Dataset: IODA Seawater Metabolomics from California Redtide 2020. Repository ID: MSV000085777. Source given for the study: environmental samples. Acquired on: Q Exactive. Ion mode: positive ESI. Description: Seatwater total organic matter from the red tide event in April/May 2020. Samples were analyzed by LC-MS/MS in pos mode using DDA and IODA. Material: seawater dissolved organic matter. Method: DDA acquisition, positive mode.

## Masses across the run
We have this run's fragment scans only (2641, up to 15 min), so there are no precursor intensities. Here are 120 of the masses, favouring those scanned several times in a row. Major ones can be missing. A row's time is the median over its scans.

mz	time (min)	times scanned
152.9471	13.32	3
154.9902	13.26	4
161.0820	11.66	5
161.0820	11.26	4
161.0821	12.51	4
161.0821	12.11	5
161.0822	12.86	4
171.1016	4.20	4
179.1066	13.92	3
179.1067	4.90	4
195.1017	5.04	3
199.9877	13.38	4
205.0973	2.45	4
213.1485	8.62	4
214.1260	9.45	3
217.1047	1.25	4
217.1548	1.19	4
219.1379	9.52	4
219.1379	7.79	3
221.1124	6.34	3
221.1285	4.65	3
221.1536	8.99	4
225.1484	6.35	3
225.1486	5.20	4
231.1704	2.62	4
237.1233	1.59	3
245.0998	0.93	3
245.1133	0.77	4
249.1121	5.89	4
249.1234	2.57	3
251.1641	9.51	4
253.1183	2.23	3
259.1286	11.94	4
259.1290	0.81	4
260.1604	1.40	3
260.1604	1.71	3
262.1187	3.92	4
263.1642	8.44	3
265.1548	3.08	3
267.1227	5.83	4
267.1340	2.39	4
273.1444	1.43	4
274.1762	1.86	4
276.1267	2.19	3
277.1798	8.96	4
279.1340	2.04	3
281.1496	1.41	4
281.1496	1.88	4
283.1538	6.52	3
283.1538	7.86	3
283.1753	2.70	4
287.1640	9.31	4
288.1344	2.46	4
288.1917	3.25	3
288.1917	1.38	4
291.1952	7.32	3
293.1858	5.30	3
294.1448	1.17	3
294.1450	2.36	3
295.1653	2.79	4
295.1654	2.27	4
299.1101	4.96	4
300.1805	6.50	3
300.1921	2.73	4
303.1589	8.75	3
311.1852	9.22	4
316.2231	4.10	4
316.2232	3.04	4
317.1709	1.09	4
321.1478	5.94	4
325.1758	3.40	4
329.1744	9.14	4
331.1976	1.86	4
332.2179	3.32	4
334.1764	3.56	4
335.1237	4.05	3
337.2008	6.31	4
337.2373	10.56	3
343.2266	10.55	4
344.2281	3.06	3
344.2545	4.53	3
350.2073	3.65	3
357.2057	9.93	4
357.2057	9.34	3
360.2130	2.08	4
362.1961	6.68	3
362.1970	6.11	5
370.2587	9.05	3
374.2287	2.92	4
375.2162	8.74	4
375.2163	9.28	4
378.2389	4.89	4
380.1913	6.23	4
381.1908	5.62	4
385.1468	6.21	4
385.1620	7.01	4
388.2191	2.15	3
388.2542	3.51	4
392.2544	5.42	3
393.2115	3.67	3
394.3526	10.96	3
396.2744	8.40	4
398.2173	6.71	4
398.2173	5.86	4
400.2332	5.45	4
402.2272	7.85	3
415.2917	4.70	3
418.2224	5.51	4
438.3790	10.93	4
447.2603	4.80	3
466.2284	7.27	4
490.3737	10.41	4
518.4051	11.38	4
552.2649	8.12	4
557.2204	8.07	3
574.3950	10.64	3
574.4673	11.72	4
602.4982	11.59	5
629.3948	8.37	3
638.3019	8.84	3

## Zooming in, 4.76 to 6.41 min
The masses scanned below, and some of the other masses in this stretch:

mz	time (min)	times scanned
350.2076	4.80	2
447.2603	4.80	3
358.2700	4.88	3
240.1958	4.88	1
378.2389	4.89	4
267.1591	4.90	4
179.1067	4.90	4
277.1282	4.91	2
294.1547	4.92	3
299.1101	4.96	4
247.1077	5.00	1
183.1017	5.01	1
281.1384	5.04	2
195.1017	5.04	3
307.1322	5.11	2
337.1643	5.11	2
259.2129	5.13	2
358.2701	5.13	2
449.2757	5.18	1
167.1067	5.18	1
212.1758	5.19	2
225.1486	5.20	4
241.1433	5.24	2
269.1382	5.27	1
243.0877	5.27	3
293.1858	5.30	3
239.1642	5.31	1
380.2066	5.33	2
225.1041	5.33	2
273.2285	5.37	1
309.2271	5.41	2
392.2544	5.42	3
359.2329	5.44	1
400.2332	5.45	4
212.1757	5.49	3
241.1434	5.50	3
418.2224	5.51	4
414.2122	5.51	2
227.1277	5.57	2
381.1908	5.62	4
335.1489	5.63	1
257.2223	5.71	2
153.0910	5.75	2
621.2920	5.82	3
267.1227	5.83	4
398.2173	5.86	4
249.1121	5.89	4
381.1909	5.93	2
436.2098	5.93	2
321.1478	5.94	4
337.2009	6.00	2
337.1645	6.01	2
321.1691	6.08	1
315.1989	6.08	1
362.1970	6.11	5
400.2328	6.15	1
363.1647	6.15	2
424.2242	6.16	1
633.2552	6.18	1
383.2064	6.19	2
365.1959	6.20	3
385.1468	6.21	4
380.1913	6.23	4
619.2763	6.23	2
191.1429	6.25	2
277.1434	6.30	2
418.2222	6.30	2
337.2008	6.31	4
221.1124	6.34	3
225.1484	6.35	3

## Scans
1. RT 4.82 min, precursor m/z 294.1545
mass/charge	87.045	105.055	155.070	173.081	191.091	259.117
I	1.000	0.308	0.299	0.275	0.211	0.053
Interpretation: [M+NH4]+ of C12H20O7; best candidate, uncertain: 3R-[3R-(3R-Hydroxybutyryloxy)-butyryloxy)buteric acid, CC(O)CC(=O)OC(C)CC(=O)OC(C)CC(=O)O. (p = 0.70). Class: Carboxylic acids and derivatives.
Peaks:
- m/z 87.045 C4H7O2+
- m/z 105.055 C4H9O3+ loss of C8H15NO4
- m/z 155.070 C8H11O3+
- m/z 173.081 C8H13O4+ loss of C4H11NO3
- m/z 191.091 C8H15O5+ loss of C4H9NO2
- m/z 259.117 C12H19O6+ loss of H2O + NH3
Candidates for C12H20O7 [M+NH4]+, with the chance of each:
- 3R-[3R-(3R-Hydroxybutyryloxy)-butyryloxy)buteric acid, CC(O)CC(=O)OC(C)CC(=O)OC(C)CC(=O)O: 0.70
- not listed: 0.30

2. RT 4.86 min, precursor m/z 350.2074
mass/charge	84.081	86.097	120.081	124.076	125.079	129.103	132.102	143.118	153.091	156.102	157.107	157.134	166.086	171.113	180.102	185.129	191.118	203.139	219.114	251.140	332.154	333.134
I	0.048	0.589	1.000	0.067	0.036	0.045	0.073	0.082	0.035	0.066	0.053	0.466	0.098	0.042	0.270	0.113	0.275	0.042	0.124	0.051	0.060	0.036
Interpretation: C18H28N3O4+; most likely C18H27N3O4 as [M+H]+. No structure assigned. (p = 0.95).
Peaks:
- m/z 84.081 C5H10N+
- m/z 86.097 C5H12N+
- m/z 120.081 C8H10N+
- m/z 124.076 C7H10NO+
- m/z 129.103 C6H13N2O+
- m/z 132.102 C6H14NO2+
- m/z 143.118 C7H15N2O+
- m/z 156.102 C8H14NO2+ loss of C10H14N2O2
- m/z 157.134 C8H17N2O+ loss of C10H11NO3
- m/z 166.086 C9H12NO2+ loss of C9H16N2O2
- m/z 171.113 C8H15N2O2+ loss of C10H13NO2
- m/z 180.102 C10H14NO2+ loss of C8H14N2O2
- m/z 185.129 C9H17N2O2+ loss of C9H11NO2
- m/z 191.118 C11H15N2O+ loss of C7H13NO3
- m/z 203.139 C9H19N2O3+ loss of C9H9NO
- m/z 219.114 C12H15N2O2+ loss of C6H13NO2
- m/z 251.140 C13H19N2O3+ loss of C5H9NO

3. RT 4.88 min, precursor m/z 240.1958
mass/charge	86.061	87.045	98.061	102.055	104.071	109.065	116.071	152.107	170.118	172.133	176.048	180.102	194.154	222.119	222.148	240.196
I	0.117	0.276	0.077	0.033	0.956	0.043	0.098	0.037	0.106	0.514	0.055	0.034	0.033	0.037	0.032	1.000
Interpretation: C14H26NO2+; most likely C14H25NO2 as [M+H]+. No structure assigned. (p = 0.91).
Peaks:
- m/z 86.061 C4H8NO+ loss of C10H18O
- m/z 87.045 C4H7O2+ loss of C10H19N
- m/z 98.061 C5H8NO+ loss of C9H18O
- m/z 104.071 C4H10NO2+ loss of C10H16
- m/z 109.065 C7H9O+ loss of C7H17NO
- m/z 116.071 C5H10NO2+ loss of C9H16
- m/z 170.118 C9H16NO2+ loss of C5H10
- m/z 172.133 C9H18NO2+ loss of C5H8
- m/z 240.196 C14H26NO2+ precursor
Candidates for C14H25NO2 [M+H]+, with the chance of each:
- CC(C)=CCN(CC=C(C)C)CCCC(=O)O (in silico): 0.11
- not listed: 0.89

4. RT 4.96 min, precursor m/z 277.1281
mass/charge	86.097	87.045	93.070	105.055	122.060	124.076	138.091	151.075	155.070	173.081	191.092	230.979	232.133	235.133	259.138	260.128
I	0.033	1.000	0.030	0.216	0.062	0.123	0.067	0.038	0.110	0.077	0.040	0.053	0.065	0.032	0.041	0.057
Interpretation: Appears at about the same time as scan 1, and the two masses fit one molecule, C12H20O7, as [M+NH4]+ there and [M+H]+ here. That would make the ion C12H21O7+.
Peaks:
- m/z 87.045 C4H7O2+ loss of C8H14O5
- m/z 105.055 C4H9O3+ loss of C8H12O4
- m/z 155.070 C8H11O3+ loss of C4H10O4
- m/z 173.081 C8H13O4+ loss of C4H8O3
Candidates for C12H20O7 [M+H]+, with the chance of each:
- 3R-[3R-(3R-Hydroxybutyryloxy)-butyryloxy)buteric acid, CC(O)CC(=O)OC(C)CC(=O)OC(C)CC(=O)O: 0.53
- not listed: 0.47

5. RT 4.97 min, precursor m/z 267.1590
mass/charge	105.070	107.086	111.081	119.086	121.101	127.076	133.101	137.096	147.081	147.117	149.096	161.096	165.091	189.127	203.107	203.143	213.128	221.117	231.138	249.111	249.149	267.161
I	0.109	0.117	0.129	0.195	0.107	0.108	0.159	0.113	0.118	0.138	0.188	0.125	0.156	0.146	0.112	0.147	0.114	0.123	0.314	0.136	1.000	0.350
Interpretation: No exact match. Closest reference: parthenolide, C=C1C(=O)OC2C1CCC(C)=CCCC1(C)OC21 ([M+H]+ 249.1485), shifted by +18.0106 (+H2O). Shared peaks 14, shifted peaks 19. That gives C15H23O4+. The scaffold is a hypothesis.
Peaks:
- m/z 105.070 C8H9+ loss of C7H14O4
- m/z 107.086 C8H11+ loss of C7H12O4
- m/z 111.081 C7H11O+ loss of C8H12O3
- m/z 119.086 C9H11+ loss of C6H12O4
- m/z 127.076 C7H11O2+ loss of C8H12O2
- m/z 137.096 C9H13O+ loss of C6H10O3
- m/z 147.081 C10H11O+ loss of C5H12O3
- m/z 147.117 C11H15+ loss of C4H8O4
- m/z 149.096 C10H13O+ loss of C5H10O3
- m/z 161.096 C11H13O+ loss of C4H10O3
- m/z 165.091 C10H13O2+ loss of C5H10O2
- m/z 189.127 C13H17O+ loss of C2H6O3
- m/z 203.107 C13H15O2+
- m/z 203.143 C14H19O+ loss of CH2O2 + H2O
- m/z 213.128 C15H17O+ loss of 3 H2O
- m/z 221.117 C13H17O3+ loss of C2H6O
- m/z 231.138 C15H19O2+ loss of 2 H2O
- m/z 249.149 C15H21O3+ loss of H2O
- m/z 267.161 C15H23O4+ precursor

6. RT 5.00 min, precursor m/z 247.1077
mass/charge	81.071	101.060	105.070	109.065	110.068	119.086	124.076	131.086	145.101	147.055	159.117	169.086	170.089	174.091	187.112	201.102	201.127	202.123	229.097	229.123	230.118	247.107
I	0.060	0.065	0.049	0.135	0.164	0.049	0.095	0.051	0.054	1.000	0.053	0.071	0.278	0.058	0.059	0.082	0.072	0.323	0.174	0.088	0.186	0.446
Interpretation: C13H15N2O3+; most likely C13H14N2O3 as [M+H]+. No structure assigned. (p = 0.80).
Peaks:
- m/z 81.071 C6H9+ loss of C7H6N2O3
- m/z 101.060 C5H9O2+ loss of C8H6N2O
- m/z 105.070 C8H9+ loss of C5H6N2O3
- m/z 109.065 C7H9O+ loss of C6H6N2O2
- m/z 119.086 C9H11+ loss of C4H4N2O3
- m/z 124.076 C7H10NO+ loss of C6H5NO2
- m/z 147.055 C8H7N2O+ loss of C5H8O2
- m/z 159.117 C12H15+ loss of CN2O3
- m/z 169.086 C9H13O3+ loss of C4H2N2
- m/z 174.091 C11H12NO+ loss of C2H3NO2
- m/z 201.102 C12H13N2O+ loss of CH2O2
- m/z 229.097 C13H13N2O2+ loss of H2O
- m/z 247.107 C13H15N2O3+ precursor

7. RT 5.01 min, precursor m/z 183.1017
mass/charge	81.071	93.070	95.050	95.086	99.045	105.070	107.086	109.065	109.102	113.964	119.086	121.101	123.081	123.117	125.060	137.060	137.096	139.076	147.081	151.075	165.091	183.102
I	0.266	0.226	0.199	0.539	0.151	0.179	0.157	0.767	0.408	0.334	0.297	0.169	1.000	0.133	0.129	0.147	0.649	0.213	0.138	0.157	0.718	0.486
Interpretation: Composition C10H15O3+; not identified further. (p = 0.99).
Peaks:
- m/z 81.071 C6H9+ loss of C4H6O3
- m/z 93.070 C7H9+ loss of C3H6O3
- m/z 95.050 C6H7O+ loss of C4H8O2
- m/z 95.086 C7H11+ loss of C3H4O3
- m/z 99.045 C5H7O2+ loss of C5H8O
- m/z 105.070 C8H9+ loss of C2H6O3
- m/z 107.086 C8H11+ loss of C2H4O3
- m/z 109.065 C7H9O+ loss of C3H6O2
- m/z 109.102 C8H13+ loss of C2H2O3
- m/z 119.086 C9H11+ loss of CH2O2 + H2O
- m/z 123.081 C8H11O+ loss of C2H4O2
- m/z 125.060 C7H9O2+ loss of C3H6O
- m/z 137.060 C8H9O2+ loss of C2H6O
- m/z 137.096 C9H13O+ loss of CH2O2
- m/z 139.076 C8H11O2+ loss of C2H4O
- m/z 147.081 C10H11O+ loss of 2 H2O
- m/z 151.075 C9H11O2+ loss of CH4O
- m/z 165.091 C10H13O2+ loss of H2O
- m/z 183.102 C10H15O3+ precursor

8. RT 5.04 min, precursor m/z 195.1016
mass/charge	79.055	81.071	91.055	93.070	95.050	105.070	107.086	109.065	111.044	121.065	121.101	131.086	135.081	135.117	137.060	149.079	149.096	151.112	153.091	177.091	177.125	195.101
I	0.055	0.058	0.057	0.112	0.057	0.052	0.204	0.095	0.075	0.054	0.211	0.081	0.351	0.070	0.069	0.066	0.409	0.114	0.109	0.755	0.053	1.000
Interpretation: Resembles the [M+H]+ spectrum of Terrecyclic Acid (C=C1C(=O)CC2C3CCC(C(=O)O)C12CC3(C)C, m/z 249.1485); the precursor differs by -C4H6. (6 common, 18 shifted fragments) Likely C11H14O3, observed as [M+H]+. Treat the relationship as a lead only.
Peaks:
- m/z 79.055 C6H7+ loss of C5H8O3
- m/z 81.071 C6H9+ loss of C5H6O3
- m/z 91.055 C7H7+ loss of C4H8O3
- m/z 93.070 C7H9+ loss of C4H6O3
- m/z 105.070 C8H9+ loss of C3H6O3
- m/z 107.086 C8H11+ loss of C3H4O3
- m/z 109.065 C7H9O+ loss of C4H6O2
- m/z 111.044 C6H7O2+ loss of C5H8O
- m/z 121.065 C8H9O+ loss of C3H6O2
- m/z 135.081 C9H11O+ loss of C2H4O2
- m/z 149.096 C10H13O+ loss of CH2O2
- m/z 153.091 C9H13O2+ loss of C2H2O
- m/z 177.091 C11H13O2+ loss of H2O
- m/z 195.101 C11H15O3+ precursor

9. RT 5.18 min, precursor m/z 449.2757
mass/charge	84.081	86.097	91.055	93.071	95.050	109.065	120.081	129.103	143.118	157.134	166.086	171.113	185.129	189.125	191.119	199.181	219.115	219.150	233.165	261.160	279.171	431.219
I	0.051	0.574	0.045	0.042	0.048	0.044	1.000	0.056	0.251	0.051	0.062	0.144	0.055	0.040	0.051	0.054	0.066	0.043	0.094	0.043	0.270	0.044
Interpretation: C23H37N4O5+; most likely C23H36N4O5 as [M+H]+. No structure assigned. (p = 0.92). Class: Polypeptides.
Peaks:
- m/z 84.081 C5H10N+
- m/z 86.097 C5H12N+
- m/z 91.055 C7H7+
- m/z 93.071 C7H9+
- m/z 95.050 C6H7O+
- m/z 109.065 C7H9O+
- m/z 120.081 C8H10N+
- m/z 129.103 C6H13N2O+
- m/z 143.118 C7H15N2O+
- m/z 157.134 C8H17N2O+
- m/z 166.086 C9H12NO2+
- m/z 171.113 C8H15N2O2+
- m/z 185.129 C9H17N2O2+
- m/z 189.125 C8H17N2O3+
- m/z 191.119 C11H15N2O+
- m/z 199.181 C11H23N2O+
- m/z 219.150 C13H19N2O+
- m/z 233.165 C14H21N2O+
- m/z 261.160 C15H21N2O2+ loss of C8H16N2O3
- m/z 279.171 C15H23N2O3+ loss of C8H14N2O2

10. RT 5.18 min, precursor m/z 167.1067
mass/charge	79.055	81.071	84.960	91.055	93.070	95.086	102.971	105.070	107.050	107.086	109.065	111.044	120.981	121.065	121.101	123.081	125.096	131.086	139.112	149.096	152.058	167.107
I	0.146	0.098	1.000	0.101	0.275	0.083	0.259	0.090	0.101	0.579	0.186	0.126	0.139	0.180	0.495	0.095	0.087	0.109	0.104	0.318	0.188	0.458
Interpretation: Composition C10H15O2+; not identified further. (p = 1.00).
Peaks:
- m/z 79.055 C6H7+ loss of C4H8O2
- m/z 81.071 C6H9+ loss of C4H6O2
- m/z 91.055 C7H7+ loss of C3H8O2
- m/z 93.070 C7H9+ loss of C3H6O2
- m/z 95.086 C7H11+ loss of C3H4O2
- m/z 105.070 C8H9+ loss of C2H6O2
- m/z 107.050 C7H7O+ loss of C3H8O
- m/z 107.086 C8H11+ loss of C2H4O2
- m/z 109.065 C7H9O+ loss of C3H6O
- m/z 111.044 C6H7O2+ loss of C4H8
- m/z 121.065 C8H9O+ loss of C2H6O
- m/z 123.081 C8H11O+ loss of C2H4O
- m/z 125.096 C8H13O+ loss of C2H2O
- m/z 139.112 C9H15O+ loss of CO
- m/z 149.096 C10H13O+ loss of H2O
- m/z 167.107 C10H15O2+ precursor

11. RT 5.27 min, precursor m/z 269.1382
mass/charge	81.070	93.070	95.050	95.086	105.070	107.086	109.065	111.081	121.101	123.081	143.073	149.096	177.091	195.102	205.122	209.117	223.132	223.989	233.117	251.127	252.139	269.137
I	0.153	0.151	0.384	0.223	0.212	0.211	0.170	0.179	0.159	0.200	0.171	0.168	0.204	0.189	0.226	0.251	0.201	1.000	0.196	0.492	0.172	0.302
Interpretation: Composition C14H21O5+; not identified further. (p = 0.98).
Peaks:
- m/z 81.070 C6H9+ loss of C8H12O5
- m/z 93.070 C7H9+ loss of C7H12O5
- m/z 95.050 C6H7O+ loss of C8H14O4
- m/z 95.086 C7H11+ loss of C7H10O5
- m/z 105.070 C8H9+ loss of C6H12O5
- m/z 107.086 C8H11+ loss of C6H10O5
- m/z 109.065 C7H9O+ loss of C7H12O4
- m/z 111.081 C7H11O+ loss of C7H10O4
- m/z 123.081 C8H11O+ loss of C6H10O4
- m/z 149.096 C10H13O+ loss of C4H8O4
- m/z 177.091 C11H13O2+ loss of C3H8O3
- m/z 195.102 C11H15O3+ loss of C3H6O2
- m/z 205.122 C13H17O2+ loss of CH2O2 + H2O
- m/z 209.117 C12H17O3+ loss of C2H4O2
- m/z 233.117 C14H17O3+ loss of 2 H2O
- m/z 251.127 C14H19O4+ loss of H2O
- m/z 269.137 C14H21O5+ precursor

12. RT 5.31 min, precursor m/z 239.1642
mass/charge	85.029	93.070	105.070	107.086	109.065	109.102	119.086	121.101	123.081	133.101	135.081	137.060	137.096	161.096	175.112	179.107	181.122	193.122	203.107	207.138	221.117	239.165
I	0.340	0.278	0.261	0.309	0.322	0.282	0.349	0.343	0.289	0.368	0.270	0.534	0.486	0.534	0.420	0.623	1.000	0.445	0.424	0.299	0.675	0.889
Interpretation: Composition C14H23O3+; not identified further. (p = 1.00).
Peaks:
- m/z 85.029 C4H5O2+ loss of C10H18O
- m/z 93.070 C7H9+ loss of C7H14O3
- m/z 105.070 C8H9+ loss of C6H14O3
- m/z 107.086 C8H11+ loss of C6H12O3
- m/z 109.065 C7H9O+ loss of C7H14O2
- m/z 109.102 C8H13+ loss of C6H10O3
- m/z 119.086 C9H11+ loss of C5H12O3
- m/z 123.081 C8H11O+ loss of C6H12O2
- m/z 135.081 C9H11O+ loss of C5H12O2
- m/z 137.060 C8H9O2+ loss of C6H14O
- m/z 137.096 C9H13O+ loss of C5H10O2
- m/z 161.096 C11H13O+
- m/z 175.112 C12H15O+
- m/z 179.107 C11H15O2+ loss of C3H8O
- m/z 181.122 C11H17O2+ loss of C3H6O
- m/z 193.122 C12H17O2+ loss of C2H6O
- m/z 207.138 C13H19O2+ loss of CH4O
- m/z 239.165 C14H23O3+ precursor

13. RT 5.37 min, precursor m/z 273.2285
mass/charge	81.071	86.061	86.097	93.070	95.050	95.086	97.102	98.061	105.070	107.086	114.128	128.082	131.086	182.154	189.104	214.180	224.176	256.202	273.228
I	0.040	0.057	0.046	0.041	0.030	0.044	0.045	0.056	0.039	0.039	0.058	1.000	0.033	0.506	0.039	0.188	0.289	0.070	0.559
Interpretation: C13H29N4O2+; most likely C13H28N4O2 as [M+H]+. No structure assigned. (p = 0.91).
Peaks:
- m/z 81.071 C6H9+ loss of C7H20N4O2
- m/z 86.061 C4H8NO+ loss of C9H21N3O
- m/z 86.097 C5H12N+ loss of C8H17N3O2
- m/z 93.070 C7H9+
- m/z 95.086 C7H11+ loss of C6H18N4O2
- m/z 97.102 C7H13+ loss of C6H16N4O2
- m/z 98.061 C5H8NO+ loss of C8H21N3O
- m/z 114.128 C7H16N+ loss of C6H13N3O2
- m/z 128.082 C5H10N3O+ loss of C8H19NO
- m/z 182.154 C11H20NO+ loss of C2H9N3O
- m/z 214.180 C12H24NO2+ loss of CH5N3
- m/z 224.176 C12H22N3O+
- m/z 256.202 C13H26N3O2+ loss of NH3
- m/z 273.228 C13H29N4O2+ precursor
Candidates for C13H28N4O2 [M+H]+, with the chance of each:
- 3-carbamimidamido-N-(2-methoxyheptyl)-2-methylpropanamide, CCCCCC(CNC(=O)C(C)CNC(=N)N)OC: 0.20
- CCCCCC(CNC(=O)C(C)CNC=NN)OC: 0.17
- not listed: 0.63

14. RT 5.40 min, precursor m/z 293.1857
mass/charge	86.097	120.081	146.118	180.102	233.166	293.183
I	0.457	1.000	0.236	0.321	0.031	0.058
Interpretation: C16H25N2O3+; most likely C16H24N2O3 as [M+H]+. No structure assigned. (p = 0.97). Class: Carboxylic acids and derivatives.
Peaks:
- m/z 86.097 C5H12N+
- m/z 120.081 C8H10N+ loss of C8H15NO3
- m/z 146.118 C7H16NO2+ loss of C9H9NO
- m/z 180.102 C10H14NO2+ loss of C6H11NO
Candidates for C16H24N2O3 [M+H]+, with the chance of each:
- COC(=O)C(CC(C)C)NC(=O)C(N)Cc1ccccc1: 0.46
- COC(=O)C(Cc1ccccc1)NC(=O)C(N)CC(C)C: 0.07
- CCC(C)C(NC(=O)C(N)Cc1ccccc1)C(=O)OC (in silico): 0.03
- not listed: 0.44

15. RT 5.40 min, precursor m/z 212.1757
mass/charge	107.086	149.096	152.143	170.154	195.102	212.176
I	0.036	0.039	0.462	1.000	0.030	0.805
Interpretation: C11H22N3O+; most likely C11H21N3O as [M+H]+. No structure assigned. (p = 0.81).
Peaks:
- m/z 152.143 C10H18N+ loss of CH4N2O
- m/z 170.154 C10H20NO+ loss of CH2N2
- m/z 212.176 C11H22N3O+ precursor

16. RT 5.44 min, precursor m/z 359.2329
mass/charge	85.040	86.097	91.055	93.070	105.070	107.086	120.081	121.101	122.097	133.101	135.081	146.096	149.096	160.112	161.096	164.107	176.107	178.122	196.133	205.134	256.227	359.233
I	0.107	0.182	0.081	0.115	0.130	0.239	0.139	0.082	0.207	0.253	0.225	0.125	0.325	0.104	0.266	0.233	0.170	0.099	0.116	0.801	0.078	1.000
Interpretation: C21H31N2O3+; most likely C21H30N2O3 as [M+H]+. No structure assigned. (p = 0.82).
Peaks:
- m/z 85.040 C3H5N2O+
- m/z 86.097 C5H12N+
- m/z 91.055 C7H7+
- m/z 93.070 C7H9+
- m/z 105.070 C8H9+
- m/z 107.086 C8H11+
- m/z 120.081 C8H10N+
- m/z 122.097 C8H12N+
- m/z 135.081 C9H11O+
- m/z 146.096 C10H12N+
- m/z 149.096 C10H13O+
- m/z 160.112 C11H14N+ loss of C10H17NO3
- m/z 161.096 C11H13O+ loss of C10H18N2O2
- m/z 164.107 C10H14NO+ loss of C11H17NO2
- m/z 176.107 C11H14NO+ loss of C10H17NO2
- m/z 178.122 C11H16NO+ loss of C10H15NO2
- m/z 196.133 C11H18NO2+ loss of C10H13NO
- m/z 205.134 C12H17N2O+ loss of C9H14O2
- m/z 359.233 C21H31N2O3+ precursor

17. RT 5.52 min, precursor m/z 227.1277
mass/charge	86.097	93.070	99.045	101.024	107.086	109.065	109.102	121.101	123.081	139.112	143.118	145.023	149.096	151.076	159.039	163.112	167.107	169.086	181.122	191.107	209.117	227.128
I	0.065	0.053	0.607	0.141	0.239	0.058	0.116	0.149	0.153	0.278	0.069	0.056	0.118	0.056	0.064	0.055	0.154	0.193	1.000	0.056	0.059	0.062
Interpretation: C12H19O4+; most likely C12H18O4 as [M+H]+. No structure assigned. (p = 0.83).
Peaks:
- m/z 93.070 C7H9+ loss of C5H10O4
- m/z 99.045 C5H7O2+ loss of C7H12O2
- m/z 101.024 C4H5O3+ loss of C8H14O
- m/z 107.086 C8H11+ loss of C4H8O4
- m/z 109.065 C7H9O+ loss of C5H10O3
- m/z 109.102 C8H13+ loss of C4H6O4
- m/z 123.081 C8H11O+ loss of C4H8O3
- m/z 139.112 C9H15O+ loss of C3H4O3
- m/z 149.096 C10H13O+ loss of C2H6O3
- m/z 151.076 C9H11O2+ loss of C3H8O2
- m/z 163.112 C11H15O+ loss of CH2O2 + H2O
- m/z 167.107 C10H15O2+ loss of C2H4O2
- m/z 169.086 C9H13O3+ loss of C3H6O
- m/z 181.122 C11H17O2+ loss of CH2O2
- m/z 191.107 C12H15O2+ loss of 2 H2O
- m/z 209.117 C12H17O3+ loss of H2O
- m/z 227.128 C12H19O4+ precursor

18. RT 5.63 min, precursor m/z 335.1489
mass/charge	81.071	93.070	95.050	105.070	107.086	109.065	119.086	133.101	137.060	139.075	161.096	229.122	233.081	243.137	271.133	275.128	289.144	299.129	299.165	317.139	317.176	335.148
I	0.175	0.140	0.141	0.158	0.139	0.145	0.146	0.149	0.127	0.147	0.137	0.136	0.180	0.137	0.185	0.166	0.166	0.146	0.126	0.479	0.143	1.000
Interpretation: Composition C18H23O6+; not identified further. (p = 0.99).
Peaks:
- m/z 81.071 C6H9+
- m/z 93.070 C7H9+
- m/z 95.050 C6H7O+
- m/z 105.070 C8H9+
- m/z 107.086 C8H11+
- m/z 109.065 C7H9O+
- m/z 119.086 C9H11+
- m/z 137.060 C8H9O2+ loss of C10H14O4
- m/z 139.075 C8H11O2+ loss of C10H12O4
- m/z 161.096 C11H13O+ loss of C7H10O5
- m/z 229.122 C15H17O2+ loss of C3H6O4
- m/z 233.081 C13H13O4+ loss of C5H10O2
- m/z 243.137 C16H19O2+ loss of C2H4O4
- m/z 271.133 C17H19O3+ loss of CH2O2 + H2O
- m/z 275.128 C16H19O4+ loss of C2H4O2
- m/z 289.144 C17H21O4+ loss of CH2O2
- m/z 299.129 C18H19O4+ loss of 2 H2O
- m/z 317.139 C18H21O5+ loss of H2O
- m/z 335.148 C18H23O6+ precursor

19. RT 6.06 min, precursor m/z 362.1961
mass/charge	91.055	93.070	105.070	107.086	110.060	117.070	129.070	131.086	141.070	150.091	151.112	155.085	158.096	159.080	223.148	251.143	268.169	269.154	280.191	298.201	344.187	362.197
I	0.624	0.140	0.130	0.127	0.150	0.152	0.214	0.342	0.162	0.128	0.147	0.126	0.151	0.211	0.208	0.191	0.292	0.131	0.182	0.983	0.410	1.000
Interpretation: Composition C20H28NO5+; not identified further. (p = 1.00).
Peaks:
- m/z 91.055 C7H7+
- m/z 93.070 C7H9+
- m/z 105.070 C8H9+
- m/z 107.086 C8H11+
- m/z 110.060 C6H8NO+
- m/z 117.070 C9H9+
- m/z 129.070 C10H9+
- m/z 141.070 C11H9+
- m/z 150.091 C9H12NO+
- m/z 151.112 C10H15O+
- m/z 155.085 C12H11+
- m/z 158.096 C11H12N+
- m/z 159.080 C11H11O+
- m/z 223.148 C17H19+ loss of C3H9NO5
- m/z 251.143 C18H19O+
- m/z 268.169 C18H22NO+ loss of C2H6O4
- m/z 269.154 C18H21O2+ loss of C2H7NO3
- m/z 280.191 C16H26NO3+ loss of C4H2O2
- m/z 344.187 C20H26NO4+ loss of H2O
- m/z 362.197 C20H28NO5+ precursor

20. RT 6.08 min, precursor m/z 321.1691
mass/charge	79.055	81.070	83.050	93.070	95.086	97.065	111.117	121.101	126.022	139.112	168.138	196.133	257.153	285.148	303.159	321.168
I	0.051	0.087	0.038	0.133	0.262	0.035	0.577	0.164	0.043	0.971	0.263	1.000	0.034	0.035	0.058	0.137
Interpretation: Composition C18H25O5+; not identified further. This scan alone may not settle the call. (p = 0.95).
Peaks:
- m/z 79.055 C6H7+
- m/z 81.070 C6H9+
- m/z 93.070 C7H9+
- m/z 95.086 C7H11+
- m/z 111.117 C8H15+
- m/z 139.112 C9H15O+ loss of C9H10O4
- m/z 303.159 C18H23O4+ loss of H2O
- m/z 321.168 C18H25O5+ precursor

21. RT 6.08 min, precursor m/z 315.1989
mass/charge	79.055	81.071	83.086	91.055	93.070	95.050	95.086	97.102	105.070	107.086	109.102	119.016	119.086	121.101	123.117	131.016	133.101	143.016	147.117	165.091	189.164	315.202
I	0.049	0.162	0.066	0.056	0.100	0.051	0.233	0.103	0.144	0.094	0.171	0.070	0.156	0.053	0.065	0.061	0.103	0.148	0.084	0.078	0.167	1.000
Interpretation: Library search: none. Ranked ion formulas (unconfirmed): C17H31O3S+ 0.63. Under C17H31O3S+: assigned ions: 189.164 C14H21+, 165.091 C10H13O2+, 147.117 C11H15+, 143.016 C6H7O2S+, 131.016 C5H7O2S+, 123.117 C9H15+, 119.086 C9H11+, 119.016 C4H7O2S+, 109.102 C8H13+, 107.086 C8H11+, 105.070 C8H9+, 97.102 C7H13+, 95.086 C7H11+, 95.050 C6H7O+, 93.070 C7H9+, 91.055 C7H7+, 83.086 C6H11+, 81.071 C6H9+, 79.055 C6H7+.

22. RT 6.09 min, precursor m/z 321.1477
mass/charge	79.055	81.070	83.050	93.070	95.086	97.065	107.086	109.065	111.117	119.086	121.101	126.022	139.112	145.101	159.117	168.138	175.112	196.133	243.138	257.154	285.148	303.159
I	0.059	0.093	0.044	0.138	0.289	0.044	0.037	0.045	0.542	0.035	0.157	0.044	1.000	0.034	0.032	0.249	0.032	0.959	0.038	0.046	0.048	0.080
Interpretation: Best ion formula, uncertain: C13H25N2O5S+. (p = 0.56).
Peaks:
- m/z 79.055 C6H7+
- m/z 81.070 C6H9+
- m/z 83.050 C5H7O+
- m/z 93.070 C7H9+
- m/z 95.086 C7H11+
- m/z 97.065 C6H9O+
- m/z 109.065 C7H9O+
- m/z 111.117 C8H15+
- m/z 126.022 C2H8NO3S+ loss of C11H17NO2
- m/z 139.112 C9H15O+ loss of C4H10N2O4S
- m/z 168.138 C10H18NO+ loss of C3H7NO4S
- m/z 196.133 C11H18NO2+ loss of C2H7NO3S
Candidates for C13H24N2O5S [M+H]+, with the chance of each:
- CCCCCCC=CC(=O)NCC(=O)NCCS(=O)(=O)O (in silico): 0.14
- not listed: 0.86

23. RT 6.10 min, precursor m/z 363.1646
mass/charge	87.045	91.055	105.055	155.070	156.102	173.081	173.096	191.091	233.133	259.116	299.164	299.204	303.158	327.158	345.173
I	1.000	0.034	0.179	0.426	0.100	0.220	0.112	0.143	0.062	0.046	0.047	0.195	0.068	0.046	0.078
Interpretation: [M+H]+ of C16H26O9, probably CC(O)CC(=O)OC(C)CC(=O)OC(C)CC(=O)OC(C)CC(=O)O. (p = 0.71). Class: Carboxylic acids and derivatives.
Peaks:
- m/z 87.045 C4H7O2+
- m/z 105.055 C4H9O3+
- m/z 155.070 C8H11O3+
- m/z 173.081 C8H13O4+ loss of C8H14O5
- m/z 173.096 C12H13O+
- m/z 191.091 C8H15O5+ loss of C8H12O4
Candidates for C16H26O9 [M+H]+, with the chance of each:
- CC(O)CC(=O)OC(C)CC(=O)OC(C)CC(=O)OC(C)CC(=O)O: 0.71
- not listed: 0.29

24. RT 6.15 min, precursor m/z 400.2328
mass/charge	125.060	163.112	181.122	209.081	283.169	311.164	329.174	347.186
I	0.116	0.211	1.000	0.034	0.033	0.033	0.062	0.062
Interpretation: C20H34NO7+; most likely C20H30O7 as [M+NH4]+. No structure assigned. This scan alone may not settle the call. (p = 0.83).
Peaks:
- m/z 125.060 C7H9O2+
- m/z 163.112 C11H15O+
- m/z 181.122 C11H17O2+
- m/z 329.174 C20H25O4+
- m/z 347.186 C20H27O5+ loss of 2 H2O + NH3

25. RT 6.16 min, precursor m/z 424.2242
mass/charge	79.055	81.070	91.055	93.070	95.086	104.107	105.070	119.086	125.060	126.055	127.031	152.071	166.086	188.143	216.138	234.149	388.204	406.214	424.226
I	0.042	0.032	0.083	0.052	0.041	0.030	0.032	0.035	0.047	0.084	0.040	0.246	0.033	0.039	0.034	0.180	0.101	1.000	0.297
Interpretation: C23H35ClNO4+; most likely C23H34ClNO4 as [M+H]+. No structure assigned. (p = 0.89).
Peaks:
- m/z 79.055 C6H7+
- m/z 91.055 C7H7+
- m/z 93.070 C7H9+
- m/z 95.086 C7H11+
- m/z 125.060 C7H9O2+
- m/z 126.055 C6H8NO2+
- m/z 127.031 C7H8Cl+
- m/z 152.071 C8H10NO2+
- m/z 234.149 C14H20NO2+ loss of C9H15ClO2
- m/z 388.204 C23H31ClNO2+ loss of 2 H2O
- m/z 406.214 C23H33ClNO3+ loss of H2O
- m/z 424.226 C23H35ClNO4+ precursor

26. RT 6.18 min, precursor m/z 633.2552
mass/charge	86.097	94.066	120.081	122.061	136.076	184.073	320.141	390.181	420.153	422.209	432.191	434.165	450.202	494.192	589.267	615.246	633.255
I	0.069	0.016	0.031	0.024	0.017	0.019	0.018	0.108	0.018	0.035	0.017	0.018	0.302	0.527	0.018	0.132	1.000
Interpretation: Best ion formula, uncertain: C33H37N4O9+. (p = 0.79).
Peaks:
- m/z 86.097 C5H12N+
- m/z 120.081 C8H10N+
- m/z 122.061 C7H8NO+
- m/z 390.181 C23H24N3O3+
- m/z 450.202 C25H28N3O5+ loss of C8H9NO4
- m/z 494.192 C26H28N3O7+ loss of C7H9NO2
- m/z 615.246 C33H35N4O8+ loss of H2O
- m/z 633.255 C33H37N4O9+ precursor

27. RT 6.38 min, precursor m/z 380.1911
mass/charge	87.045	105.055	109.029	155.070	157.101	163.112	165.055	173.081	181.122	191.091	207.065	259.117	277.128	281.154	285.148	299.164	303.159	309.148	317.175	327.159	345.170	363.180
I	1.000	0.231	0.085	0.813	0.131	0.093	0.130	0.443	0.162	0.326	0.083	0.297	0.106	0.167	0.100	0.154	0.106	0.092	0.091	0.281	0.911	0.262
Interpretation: [M+NH4]+ of C16H26O9; best candidate, uncertain: CC(O)CC(=O)OC(C)CC(=O)OC(C)CC(=O)OC(C)CC(=O)O. (p = 0.65). Class: Carboxylic acids and derivatives.
Peaks:
- m/z 87.045 C4H7O2+
- m/z 105.055 C4H9O3+
- m/z 109.029 C6H5O2+
- m/z 155.070 C8H11O3+
- m/z 157.101 C12H13+
- m/z 163.112 C11H15O+
- m/z 165.055 C9H9O3+
- m/z 173.081 C8H13O4+
- m/z 181.122 C11H17O2+ loss of C5H13NO7
- m/z 191.091 C8H15O5+ loss of C8H15NO4
- m/z 207.065 C11H11O4+
- m/z 259.117 C12H19O6+ loss of C4H11NO3
- m/z 277.128 C12H21O7+ loss of C4H9NO2
Candidates for C16H26O9 [M+NH4]+, with the chance of each:
- CC(O)CC(=O)OC(C)CC(=O)OC(C)CC(=O)OC(C)CC(=O)O: 0.65
- not listed: 0.35

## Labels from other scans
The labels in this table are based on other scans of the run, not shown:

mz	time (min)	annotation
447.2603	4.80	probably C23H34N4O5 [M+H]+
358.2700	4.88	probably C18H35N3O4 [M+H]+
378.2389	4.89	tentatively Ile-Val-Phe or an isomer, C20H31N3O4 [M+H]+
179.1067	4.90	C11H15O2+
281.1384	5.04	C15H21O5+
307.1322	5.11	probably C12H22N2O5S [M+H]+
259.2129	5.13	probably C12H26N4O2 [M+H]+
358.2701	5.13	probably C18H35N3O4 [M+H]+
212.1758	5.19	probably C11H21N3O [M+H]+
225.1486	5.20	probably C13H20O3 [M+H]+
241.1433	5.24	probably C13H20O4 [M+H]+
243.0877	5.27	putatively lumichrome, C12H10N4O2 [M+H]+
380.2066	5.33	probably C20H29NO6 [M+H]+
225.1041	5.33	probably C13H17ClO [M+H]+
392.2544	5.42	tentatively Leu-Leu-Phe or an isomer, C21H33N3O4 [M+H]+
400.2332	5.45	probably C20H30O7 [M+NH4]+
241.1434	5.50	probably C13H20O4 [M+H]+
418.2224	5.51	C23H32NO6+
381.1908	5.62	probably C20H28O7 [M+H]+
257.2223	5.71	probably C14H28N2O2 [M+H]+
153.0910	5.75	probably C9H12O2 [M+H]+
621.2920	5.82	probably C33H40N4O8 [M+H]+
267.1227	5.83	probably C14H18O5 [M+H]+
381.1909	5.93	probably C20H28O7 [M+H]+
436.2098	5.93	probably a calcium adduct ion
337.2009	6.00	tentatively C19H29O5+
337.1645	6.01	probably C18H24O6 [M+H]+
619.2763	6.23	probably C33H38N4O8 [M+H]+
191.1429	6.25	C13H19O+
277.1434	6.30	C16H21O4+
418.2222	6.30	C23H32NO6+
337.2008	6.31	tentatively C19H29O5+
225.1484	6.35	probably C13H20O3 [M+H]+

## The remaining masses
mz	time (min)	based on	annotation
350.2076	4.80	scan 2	probably C18H27N3O4 [M+H]+
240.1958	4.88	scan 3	probably C14H25NO2 [M+H]+
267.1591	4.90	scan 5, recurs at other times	C15H23O4+ (perhaps background, or a peak's tail)
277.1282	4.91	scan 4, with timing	probably [M+H]+ of the molecule that gives 294.1547 (C12H20O7)
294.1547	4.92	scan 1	tentatively 3R-[3R-(3R-Hydroxybutyryloxy)-butyryloxy)buteric acid, C12H20O7 [M+NH4]+
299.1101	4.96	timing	probably [M+Na]+ of the molecule that gives 294.1547 (C12H20O7)
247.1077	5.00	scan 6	probably C13H14N2O3 [M+H]+
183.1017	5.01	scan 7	C10H15O3+
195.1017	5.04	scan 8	probably C11H14O3 [M+H]+
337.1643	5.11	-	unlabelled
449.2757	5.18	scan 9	probably C23H36N4O5 [M+H]+
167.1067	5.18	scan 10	C10H15O2+
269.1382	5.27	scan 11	C14H21O5+
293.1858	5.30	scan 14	probably C16H24N2O3 [M+H]+
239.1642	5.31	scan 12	C14H23O3+
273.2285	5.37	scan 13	probably C13H28N4O2 [M+H]+
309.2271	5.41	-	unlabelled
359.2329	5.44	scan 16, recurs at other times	probably C21H30N2O3 [M+H]+ (perhaps background, or a peak's tail)
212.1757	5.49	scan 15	probably C11H21N3O [M+H]+
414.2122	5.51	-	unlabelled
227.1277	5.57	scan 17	probably C12H18O4 [M+H]+
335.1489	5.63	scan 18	C18H23O6+
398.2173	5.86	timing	probably [M+NH4]+ of the molecule that gives 381.1909 (C20H28O7)
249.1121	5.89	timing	probably [M+H-H2O]+ of the molecule that gives 267.1227 (C14H18O5)
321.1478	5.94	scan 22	tentatively C13H25N2O5S+
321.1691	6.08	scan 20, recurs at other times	probably C18H25O5+ (perhaps background, or a peak's tail)
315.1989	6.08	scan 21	unlabelled
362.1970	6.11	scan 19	C20H28NO5+
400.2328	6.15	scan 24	probably C20H30O7 [M+NH4]+
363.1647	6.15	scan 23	likely CC(O)CC(=O)OC(C)CC(=O)OC(C)CC(=O)OC(C)CC(=O)O, C16H26O9 [M+H]+
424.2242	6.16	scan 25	probably C23H34ClNO4 [M+H]+
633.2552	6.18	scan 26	tentatively C33H37N4O9+
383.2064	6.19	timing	probably [M+H]+ of the molecule that gives 400.2328 (C20H30O7)
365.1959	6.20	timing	probably [M+H-H2O]+ of the molecule that gives 400.2328 (C20H30O7)
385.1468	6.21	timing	probably [M+Na]+ of the molecule that gives 363.1647 (C16H26O9)
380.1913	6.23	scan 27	tentatively CC(O)CC(=O)OC(C)CC(=O)OC(C)CC(=O)OC(C)CC(=O)O, C16H26O9 [M+NH4]+
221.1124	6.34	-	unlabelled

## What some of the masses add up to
- At 4.92 min, 3 masses probably come from one molecule, tentatively 3R-[3R-(3R-Hydroxybutyryloxy)-butyryloxy)buteric acid (C12H20O7): 294.1547 [M+NH4]+, 277.1282 [M+H]+ and 299.1101 [M+Na]+.
- At 5.83 min, 2 masses probably come from one molecule, C14H18O5: 267.1227 [M+H]+ and 249.1121 [M+H-H2O]+.
- At 5.93 min, 2 masses probably come from one molecule, C20H28O7: 381.1909 [M+H]+ and 398.2173 [M+NH4]+.
- At 6.15 min, 3 masses probably come from one molecule, C20H30O7: 400.2328 [M+NH4]+, 383.2064 [M+H]+ and 365.1959 [M+H-H2O]+.
- At 6.15 min, 2 masses probably come from one molecule, likely CC(O)CC(=O)OC(C)CC(=O)OC(C)CC(=O)OC(C)CC(=O)O (C16H26O9): 363.1647 [M+H]+ and 385.1468 [M+Na]+.